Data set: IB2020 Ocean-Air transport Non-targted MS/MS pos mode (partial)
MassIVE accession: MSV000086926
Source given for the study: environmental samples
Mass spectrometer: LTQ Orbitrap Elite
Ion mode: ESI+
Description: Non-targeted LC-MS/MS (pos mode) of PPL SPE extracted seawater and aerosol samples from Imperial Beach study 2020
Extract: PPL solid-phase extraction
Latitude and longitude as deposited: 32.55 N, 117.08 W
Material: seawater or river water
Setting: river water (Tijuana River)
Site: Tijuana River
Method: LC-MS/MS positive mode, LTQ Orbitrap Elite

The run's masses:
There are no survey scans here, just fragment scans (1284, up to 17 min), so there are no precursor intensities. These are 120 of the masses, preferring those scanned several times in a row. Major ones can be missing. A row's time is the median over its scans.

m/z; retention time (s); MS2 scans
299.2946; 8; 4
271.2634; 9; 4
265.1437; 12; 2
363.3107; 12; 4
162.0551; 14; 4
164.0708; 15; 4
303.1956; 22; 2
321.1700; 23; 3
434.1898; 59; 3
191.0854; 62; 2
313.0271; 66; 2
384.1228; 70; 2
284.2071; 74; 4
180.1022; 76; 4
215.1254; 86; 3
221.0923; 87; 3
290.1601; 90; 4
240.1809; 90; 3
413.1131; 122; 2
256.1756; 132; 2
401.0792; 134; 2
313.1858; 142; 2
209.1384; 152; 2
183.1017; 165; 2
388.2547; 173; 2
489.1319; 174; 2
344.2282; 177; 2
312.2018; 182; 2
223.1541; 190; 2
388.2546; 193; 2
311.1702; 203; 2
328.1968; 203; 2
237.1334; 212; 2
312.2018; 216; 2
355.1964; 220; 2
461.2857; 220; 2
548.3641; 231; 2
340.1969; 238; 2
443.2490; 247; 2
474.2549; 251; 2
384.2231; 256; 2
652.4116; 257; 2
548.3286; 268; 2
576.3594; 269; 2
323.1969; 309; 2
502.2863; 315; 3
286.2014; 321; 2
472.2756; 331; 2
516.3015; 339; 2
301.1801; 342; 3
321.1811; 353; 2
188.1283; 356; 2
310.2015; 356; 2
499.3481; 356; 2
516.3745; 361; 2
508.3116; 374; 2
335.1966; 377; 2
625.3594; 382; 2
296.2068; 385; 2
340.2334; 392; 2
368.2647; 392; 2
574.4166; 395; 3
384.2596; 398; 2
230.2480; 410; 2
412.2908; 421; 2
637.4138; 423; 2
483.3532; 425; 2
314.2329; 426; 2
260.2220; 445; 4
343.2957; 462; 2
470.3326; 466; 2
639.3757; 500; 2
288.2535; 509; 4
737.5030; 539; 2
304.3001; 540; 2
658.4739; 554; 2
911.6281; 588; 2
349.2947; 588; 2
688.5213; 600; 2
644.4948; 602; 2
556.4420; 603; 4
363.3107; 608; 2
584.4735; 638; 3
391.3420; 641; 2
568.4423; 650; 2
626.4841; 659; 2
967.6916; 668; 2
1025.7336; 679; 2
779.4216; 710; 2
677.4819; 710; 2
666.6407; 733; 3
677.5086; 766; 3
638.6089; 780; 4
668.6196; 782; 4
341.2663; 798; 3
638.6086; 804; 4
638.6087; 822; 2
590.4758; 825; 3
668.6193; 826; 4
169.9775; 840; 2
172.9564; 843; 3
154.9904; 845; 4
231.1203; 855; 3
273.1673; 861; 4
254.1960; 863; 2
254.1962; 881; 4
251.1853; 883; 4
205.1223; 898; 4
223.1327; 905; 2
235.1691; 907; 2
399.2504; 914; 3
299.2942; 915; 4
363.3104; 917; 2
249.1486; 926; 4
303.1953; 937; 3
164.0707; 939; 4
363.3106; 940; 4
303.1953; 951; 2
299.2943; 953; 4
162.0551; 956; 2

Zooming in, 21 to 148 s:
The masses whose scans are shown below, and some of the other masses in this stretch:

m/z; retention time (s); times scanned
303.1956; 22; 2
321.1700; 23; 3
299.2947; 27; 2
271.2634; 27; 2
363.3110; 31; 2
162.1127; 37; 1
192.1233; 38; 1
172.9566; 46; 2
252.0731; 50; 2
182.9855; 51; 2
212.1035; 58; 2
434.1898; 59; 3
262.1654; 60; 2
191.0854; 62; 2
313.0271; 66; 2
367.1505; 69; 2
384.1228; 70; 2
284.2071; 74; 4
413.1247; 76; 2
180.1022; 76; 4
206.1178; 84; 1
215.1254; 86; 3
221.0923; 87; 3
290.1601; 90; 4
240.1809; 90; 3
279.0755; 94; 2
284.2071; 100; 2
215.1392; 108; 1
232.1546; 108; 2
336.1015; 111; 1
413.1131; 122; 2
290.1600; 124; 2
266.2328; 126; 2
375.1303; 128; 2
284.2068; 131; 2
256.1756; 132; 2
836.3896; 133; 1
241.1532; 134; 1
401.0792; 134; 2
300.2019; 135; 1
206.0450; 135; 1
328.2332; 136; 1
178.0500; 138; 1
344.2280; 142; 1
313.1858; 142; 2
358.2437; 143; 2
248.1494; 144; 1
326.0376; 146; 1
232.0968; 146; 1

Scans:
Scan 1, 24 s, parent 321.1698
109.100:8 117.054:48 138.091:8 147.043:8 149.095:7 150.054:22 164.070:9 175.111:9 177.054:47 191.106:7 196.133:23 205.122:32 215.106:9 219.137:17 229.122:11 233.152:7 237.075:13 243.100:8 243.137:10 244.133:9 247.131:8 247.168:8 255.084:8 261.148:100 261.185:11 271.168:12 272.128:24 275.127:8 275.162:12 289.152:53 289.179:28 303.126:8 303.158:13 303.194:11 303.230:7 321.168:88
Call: Ion formula C18H25O5+; adduct and structure open. Estimated probability 0.97.
Assigned peaks: m/z 321.168 C18H25O5+ (precursor); m/z 303.158 C18H23O4+; m/z 275.162 C17H23O3+; m/z 275.127 C16H19O4+; m/z 261.148 C16H21O3+; m/z 247.168 C16H23O2+; m/z 247.131 C15H19O3+; m/z 243.137 C16H19O2+; m/z 243.100 C15H15O3+; m/z 237.075 C12H13O5+; m/z 233.152 C15H21O2+; m/z 229.122 C15H17O2+; m/z 219.137 C14H19O2+; m/z 215.106 C14H15O2+; m/z 205.122 C13H17O2+; m/z 191.106 C12H15O2+; m/z 177.054 C10H9O3+; m/z 175.111 C12H15O+; m/z 149.095 C10H13O+; m/z 147.043 C9H7O2+; m/z 117.054 C5H9O3+; m/z 109.100 C8H13+

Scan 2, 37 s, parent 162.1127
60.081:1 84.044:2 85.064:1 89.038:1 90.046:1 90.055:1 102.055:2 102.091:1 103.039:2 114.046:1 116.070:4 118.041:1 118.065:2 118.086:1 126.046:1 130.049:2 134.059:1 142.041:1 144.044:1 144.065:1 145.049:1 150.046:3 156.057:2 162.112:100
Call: Tentative composition C7H16NO3+.

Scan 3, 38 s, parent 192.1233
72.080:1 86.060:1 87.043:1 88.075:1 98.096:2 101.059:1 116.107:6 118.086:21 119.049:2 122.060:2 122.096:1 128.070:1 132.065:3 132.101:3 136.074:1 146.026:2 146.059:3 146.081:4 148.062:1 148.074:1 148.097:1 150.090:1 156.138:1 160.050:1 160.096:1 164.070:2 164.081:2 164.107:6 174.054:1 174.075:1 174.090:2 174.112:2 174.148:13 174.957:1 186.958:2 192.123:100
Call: Ion formula C8H18NO4+; adduct and structure open. Estimated probability 0.99.
Assigned peaks: m/z 192.123 C8H18NO4+ (precursor); m/z 174.112 C8H16NO3+; m/z 160.096 C7H14NO3+; m/z 148.097 C6H14NO3+; m/z 146.081 C6H12NO3+; m/z 132.101 C6H14NO2+; m/z 132.065 C5H10NO3+; m/z 128.070 C6H10NO2+; m/z 122.060 C7H8NO+; m/z 118.086 C5H12NO2+; m/z 116.107 C6H14NO+; m/z 98.096 C6H12N+; m/z 88.075 C4H10NO+; m/z 87.043 C4H7O2+; m/z 86.060 C4H8NO+

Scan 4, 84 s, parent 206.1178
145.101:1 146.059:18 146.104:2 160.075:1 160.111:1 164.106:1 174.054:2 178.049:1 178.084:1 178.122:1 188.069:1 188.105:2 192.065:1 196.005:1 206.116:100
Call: Ion formula C12H16NO2+; adduct and structure open. Estimated probability 0.98.
Assigned peaks: m/z 206.116 C12H16NO2+ (precursor); m/z 160.075 C10H10NO+; m/z 146.059 C9H8NO+

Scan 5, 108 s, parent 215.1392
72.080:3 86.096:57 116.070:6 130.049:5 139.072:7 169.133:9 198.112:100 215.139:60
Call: Ion formula C10H19N2O3+; adduct and structure open. Estimated probability 1.00. Class: Carboxylic acids and derivatives.
Assigned peaks: m/z 215.139 C10H19N2O3+ (precursor); m/z 198.112 C10H16NO3+; m/z 169.133 C9H17N2O+; m/z 130.049 C5H8NO3+; m/z 116.070 C5H10NO2+; m/z 86.096 C5H12N+

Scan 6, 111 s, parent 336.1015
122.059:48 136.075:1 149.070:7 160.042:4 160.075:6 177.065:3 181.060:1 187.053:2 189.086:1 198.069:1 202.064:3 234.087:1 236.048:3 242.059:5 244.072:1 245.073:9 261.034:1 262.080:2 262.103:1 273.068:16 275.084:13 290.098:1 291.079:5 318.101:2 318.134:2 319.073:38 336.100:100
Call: Ion C15H18N3O4S+, likely [M+H]+ of C15H17N3O4S; structure open. Estimated probability 0.82.
Assigned peaks: m/z 336.100 C15H18N3O4S+ (precursor); m/z 319.073 C15H15N2O4S+; m/z 291.079 C14H15N2O3S+; m/z 275.084 C14H15N2O2S+; m/z 273.068 C14H13N2O2S+; m/z 245.073 C13H13N2OS+; m/z 242.059 C9H12N3O3S+; m/z 236.048 C10H10N3O2S+; m/z 202.064 C7H12N3O2S+; m/z 187.053 C7H11N2O2S+; m/z 177.065 C9H9N2O2+; m/z 160.075 C10H10NO+; m/z 160.042 C6H10NO2S+; m/z 149.070 C8H9N2O+; m/z 122.059 C7H8NO+

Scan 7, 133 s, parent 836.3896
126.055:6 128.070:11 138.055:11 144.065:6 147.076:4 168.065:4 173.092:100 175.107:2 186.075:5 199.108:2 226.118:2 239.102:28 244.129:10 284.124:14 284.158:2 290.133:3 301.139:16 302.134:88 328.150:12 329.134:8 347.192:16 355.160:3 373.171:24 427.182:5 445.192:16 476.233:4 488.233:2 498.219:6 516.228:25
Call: Ion C34H58N7O17+, likely [M+H]+ of C34H57N7O17; structure open. Estimated probability 0.78. Class: Carboxylic acids and derivatives.
Assigned peaks: m/z 516.228 C21H34N5O10+; m/z 445.192 C18H29N4O9+; m/z 373.171 C15H25N4O7+; m/z 347.192 C14H27N4O6+; m/z 186.075 C8H12NO4+; m/z 173.092 C7H13N2O3+; m/z 168.065 C8H10NO3+; m/z 147.076 C5H11N2O3+; m/z 144.065 C6H10NO3+; m/z 138.055 C7H8NO2+; m/z 128.070 C6H10NO2+; m/z 126.055 C6H8NO2+

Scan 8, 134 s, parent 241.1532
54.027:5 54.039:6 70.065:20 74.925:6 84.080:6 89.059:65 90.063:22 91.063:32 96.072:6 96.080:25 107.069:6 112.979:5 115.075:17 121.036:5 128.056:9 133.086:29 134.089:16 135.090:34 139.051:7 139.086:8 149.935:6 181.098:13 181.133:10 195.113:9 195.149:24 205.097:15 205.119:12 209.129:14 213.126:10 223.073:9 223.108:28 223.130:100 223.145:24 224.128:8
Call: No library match. No formula scored well. By mass alone: 139.086 C7H11N2O+, 133.086 C6H13O3+, 115.075 C6H11O2+, 107.069 C4H11O3+, 96.080 C6H10N+, 89.059 C4H9O2+, 84.080 C5H10N+, 70.065 C4H8N+.

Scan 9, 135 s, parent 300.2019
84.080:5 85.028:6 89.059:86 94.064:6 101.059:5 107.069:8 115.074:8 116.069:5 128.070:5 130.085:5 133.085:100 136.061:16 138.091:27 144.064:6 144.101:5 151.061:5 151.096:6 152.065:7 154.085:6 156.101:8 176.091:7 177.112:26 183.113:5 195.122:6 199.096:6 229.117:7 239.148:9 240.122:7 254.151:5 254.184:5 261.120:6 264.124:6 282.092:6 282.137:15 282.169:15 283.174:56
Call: Ion formula C12H30NO7+; adduct and structure open. Estimated probability 1.00. Class: Organooxygen compounds.
Assigned peaks: m/z 283.174 C12H27O7+; m/z 239.148 C10H23O6+; m/z 195.122 C8H19O5+; m/z 156.101 C8H14NO2+; m/z 154.085 C8H12NO2+; m/z 151.096 C6H15O4+; m/z 133.085 C6H13O3+; m/z 115.074 C6H11O2+; m/z 107.069 C4H11O3+; m/z 101.059 C5H9O2+; m/z 89.059 C4H9O2+; m/z 85.028 C4H5O2+

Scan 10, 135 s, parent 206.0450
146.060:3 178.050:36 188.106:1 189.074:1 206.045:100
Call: Ion C10H8NO4+, likely [M+H]+ of C10H7NO4; structure open. Estimated probability 0.75.
Assigned peaks: m/z 206.045 C10H8NO4+ (precursor); m/z 178.050 C9H8NO3+

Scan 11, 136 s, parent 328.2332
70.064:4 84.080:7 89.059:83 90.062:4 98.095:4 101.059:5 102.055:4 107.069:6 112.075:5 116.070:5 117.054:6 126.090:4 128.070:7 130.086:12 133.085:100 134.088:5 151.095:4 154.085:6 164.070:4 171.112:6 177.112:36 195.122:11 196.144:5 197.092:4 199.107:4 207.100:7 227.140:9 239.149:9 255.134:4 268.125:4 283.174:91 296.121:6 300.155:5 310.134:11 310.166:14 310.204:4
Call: Ion C14H34NO7+, likely [M+NH4]+ of C14H30O7; structure open. Estimated probability 0.86.
Structure candidates for C14H30O7 [M+NH4]+, most likely first: CCOCCOCCOCCOCCOCCOCCO 0.60; other 0.40
Assigned peaks: m/z 283.174 C12H27O7+; m/z 239.149 C10H23O6+; m/z 195.122 C8H19O5+; m/z 177.112 C8H17O4+; m/z 154.085 C8H12NO2+; m/z 133.085 C6H13O3+; m/z 117.054 C5H9O3+; m/z 107.069 C4H11O3+; m/z 101.059 C5H9O2+; m/z 89.059 C4H9O2+

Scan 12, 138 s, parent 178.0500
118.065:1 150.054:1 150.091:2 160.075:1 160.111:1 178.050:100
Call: Tentative composition C9H8NO3+. May be an in-source fragment.

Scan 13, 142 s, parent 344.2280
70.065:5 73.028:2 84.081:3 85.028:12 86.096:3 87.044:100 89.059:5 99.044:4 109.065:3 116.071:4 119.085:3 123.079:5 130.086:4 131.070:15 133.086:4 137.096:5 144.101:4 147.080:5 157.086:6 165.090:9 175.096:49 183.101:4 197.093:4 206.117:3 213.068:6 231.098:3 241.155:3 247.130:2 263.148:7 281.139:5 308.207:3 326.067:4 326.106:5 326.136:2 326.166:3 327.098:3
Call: [M+NH4]+ of C14H30O8, probably heptaethylene glycol, OCCOCCOCCOCCOCCOCCOCCO. Estimated probability 0.77. Class: Organooxygen compounds.
Structure candidates for C14H30O8 [M+NH4]+, most likely first: heptaethylene glycol, OCCOCCOCCOCCOCCOCCOCCO 0.77; other 0.23
Assigned peaks: m/z 263.148 C12H23O6+; m/z 183.101 C10H15O3+; m/z 175.096 C8H15O4+; m/z 165.090 C10H13O2+; m/z 157.086 C8H13O3+; m/z 147.080 C10H11O+; m/z 137.096 C9H13O+; m/z 133.086 C6H13O3+ (*CCOCCOCCO); m/z 131.070 C6H11O3+; m/z 123.079 C8H11O+; m/z 99.044 C5H7O2+; m/z 89.059 C4H9O2+ (*CCOCCO); m/z 87.044 C4H7O2+; m/z 85.028 C4H5O2+

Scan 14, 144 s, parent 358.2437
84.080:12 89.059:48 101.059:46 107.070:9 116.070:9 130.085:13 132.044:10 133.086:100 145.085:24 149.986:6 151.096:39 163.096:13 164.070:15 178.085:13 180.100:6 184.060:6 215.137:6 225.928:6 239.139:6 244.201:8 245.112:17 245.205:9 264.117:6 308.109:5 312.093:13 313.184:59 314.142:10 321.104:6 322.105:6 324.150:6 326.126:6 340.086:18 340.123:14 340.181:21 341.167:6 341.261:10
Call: Ion C15H36NO8+, likely [M+NH4]+ of C15H32O8; structure open. This scan alone may not settle the call. Estimated probability 0.75.
Assigned peaks: m/z 313.184 C13H29O8+; m/z 178.085 C10H12NO2+; m/z 164.070 C9H10NO2+; m/z 163.096 C7H15O4+; m/z 151.096 C6H15O4+; m/z 145.085 C7H13O3+; m/z 133.086 C6H13O3+; m/z 107.070 C4H11O3+; m/z 101.059 C5H9O2+; m/z 89.059 C4H9O2+

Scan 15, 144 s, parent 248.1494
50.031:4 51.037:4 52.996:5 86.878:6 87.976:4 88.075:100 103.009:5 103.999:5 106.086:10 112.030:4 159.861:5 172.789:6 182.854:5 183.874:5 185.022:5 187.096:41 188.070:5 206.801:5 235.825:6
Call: Ion C11H22NO5+, likely [M+H]+ of C11H21NO5; structure open. This scan alone may not settle the call. Estimated probability 0.93.
Structure candidates for C11H21NO5 [M+H]+, most likely first: 7-[bis(2-hydroxyethyl)amino]-7-oxoheptanoic acid, O=C(O)CCCCCC(=O)N(CCO)CCO 0.07; O=C(O)CCCCCC(=O)OCCNCCO (in silico) 0.05; other 0.88
Assigned peaks: m/z 187.096 C9H15O4+; m/z 106.086 C4H12NO2+; m/z 88.075 C4H10NO+

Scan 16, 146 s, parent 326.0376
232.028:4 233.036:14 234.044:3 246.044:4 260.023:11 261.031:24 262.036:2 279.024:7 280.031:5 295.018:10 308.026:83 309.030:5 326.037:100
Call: [M+H]+ of C11H11N5O3S2, probably Urothion, CSc1c(C(O)CO)sc2nc3nc(N)[nH]c(=O)c3nc12. Estimated probability 0.77.
Structure candidates for C11H11N5O3S2 [M+H]+, most likely first: Urothion, CSc1c(C(O)CO)sc2nc3nc(N)[nH]c(=O)c3nc12 0.77; other 0.23
Assigned peaks: m/z 326.037 C11H12N5O3S2+ (precursor); m/z 308.026 C11H10N5O2S2+; m/z 295.018 C10H9N5O2S2+•; m/z 280.031 C10H10N5OS2+; m/z 261.031 C10H7N5O2S+•; m/z 260.023 C10H6N5O2S+; m/z 246.044 C10H8N5OS+; m/z 233.036 C9H7N5OS+•; m/z 232.028 C9H6N5OS+

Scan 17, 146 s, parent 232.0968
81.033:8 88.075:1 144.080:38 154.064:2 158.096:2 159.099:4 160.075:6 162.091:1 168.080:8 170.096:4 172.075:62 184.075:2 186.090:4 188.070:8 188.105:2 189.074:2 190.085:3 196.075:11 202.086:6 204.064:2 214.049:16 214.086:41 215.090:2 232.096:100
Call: Ion formula C13H14NO3+; adduct and structure open. Estimated probability 0.99.
Assigned peaks: m/z 232.096 C13H14NO3+ (precursor); m/z 214.086 C13H12NO2+; m/z 202.086 C12H12NO2+; m/z 196.075 C13H10NO+; m/z 190.085 C11H12NO2+; m/z 188.070 C11H10NO2+; m/z 186.090 C12H12NO+; m/z 172.075 C11H10NO+; m/z 170.096 C12H12N+; m/z 168.080 C12H10N+; m/z 160.075 C10H10NO+; m/z 144.080 C10H10N+; m/z 81.033 C5H5O+

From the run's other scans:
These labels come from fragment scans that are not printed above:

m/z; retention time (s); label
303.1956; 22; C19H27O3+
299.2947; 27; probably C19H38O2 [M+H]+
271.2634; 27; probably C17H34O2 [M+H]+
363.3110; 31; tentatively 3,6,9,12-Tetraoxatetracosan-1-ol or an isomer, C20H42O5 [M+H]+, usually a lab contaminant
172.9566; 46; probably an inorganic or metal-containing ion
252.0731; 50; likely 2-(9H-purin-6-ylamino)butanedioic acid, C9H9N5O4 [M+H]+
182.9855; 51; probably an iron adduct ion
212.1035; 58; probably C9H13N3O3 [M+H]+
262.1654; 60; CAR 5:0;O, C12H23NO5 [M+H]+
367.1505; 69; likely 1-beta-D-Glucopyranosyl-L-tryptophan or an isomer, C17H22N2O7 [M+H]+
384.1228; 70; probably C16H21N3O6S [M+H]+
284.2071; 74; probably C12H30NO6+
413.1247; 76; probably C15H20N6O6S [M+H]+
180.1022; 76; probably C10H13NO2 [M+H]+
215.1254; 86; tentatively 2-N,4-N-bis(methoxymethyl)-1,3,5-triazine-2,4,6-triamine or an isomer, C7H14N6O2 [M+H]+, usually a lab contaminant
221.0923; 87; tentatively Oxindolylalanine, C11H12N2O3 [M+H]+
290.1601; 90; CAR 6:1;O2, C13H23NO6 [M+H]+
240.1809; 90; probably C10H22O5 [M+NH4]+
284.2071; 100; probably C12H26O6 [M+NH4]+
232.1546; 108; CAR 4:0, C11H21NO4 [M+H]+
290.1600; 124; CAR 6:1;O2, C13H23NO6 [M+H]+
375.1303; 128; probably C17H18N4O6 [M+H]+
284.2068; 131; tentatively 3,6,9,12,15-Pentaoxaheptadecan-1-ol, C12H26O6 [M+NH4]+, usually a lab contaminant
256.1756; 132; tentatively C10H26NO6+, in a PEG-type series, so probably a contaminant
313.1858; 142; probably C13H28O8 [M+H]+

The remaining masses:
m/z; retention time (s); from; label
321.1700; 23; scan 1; C18H25O5+
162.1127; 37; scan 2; tentatively C7H16NO3+
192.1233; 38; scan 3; C8H18NO4+
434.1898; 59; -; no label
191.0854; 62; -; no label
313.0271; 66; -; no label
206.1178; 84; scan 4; C12H16NO2+
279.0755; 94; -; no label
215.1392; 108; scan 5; C10H19N2O3+
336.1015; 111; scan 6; probably C15H17N3O4S [M+H]+
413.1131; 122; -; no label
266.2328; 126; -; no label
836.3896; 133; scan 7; probably C34H57N7O17 [M+H]+
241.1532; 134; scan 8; no label
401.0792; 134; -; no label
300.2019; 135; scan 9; C12H30NO7+, in a PEG-type series, so probably a contaminant
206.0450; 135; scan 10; probably C10H7NO4 [M+H]+
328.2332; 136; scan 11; probably C14H30O7 [M+NH4]+
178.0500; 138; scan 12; tentatively C9H8NO3+
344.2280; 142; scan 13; likely heptaethylene glycol, C14H30O8 [M+NH4]+, usually a lab contaminant
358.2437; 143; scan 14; probably C15H32O8 [M+NH4]+
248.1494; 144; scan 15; probably C11H21NO5 [M+H]+
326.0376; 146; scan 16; likely Urothion, C11H11N5O3S2 [M+H]+
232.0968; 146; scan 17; C13H14NO3+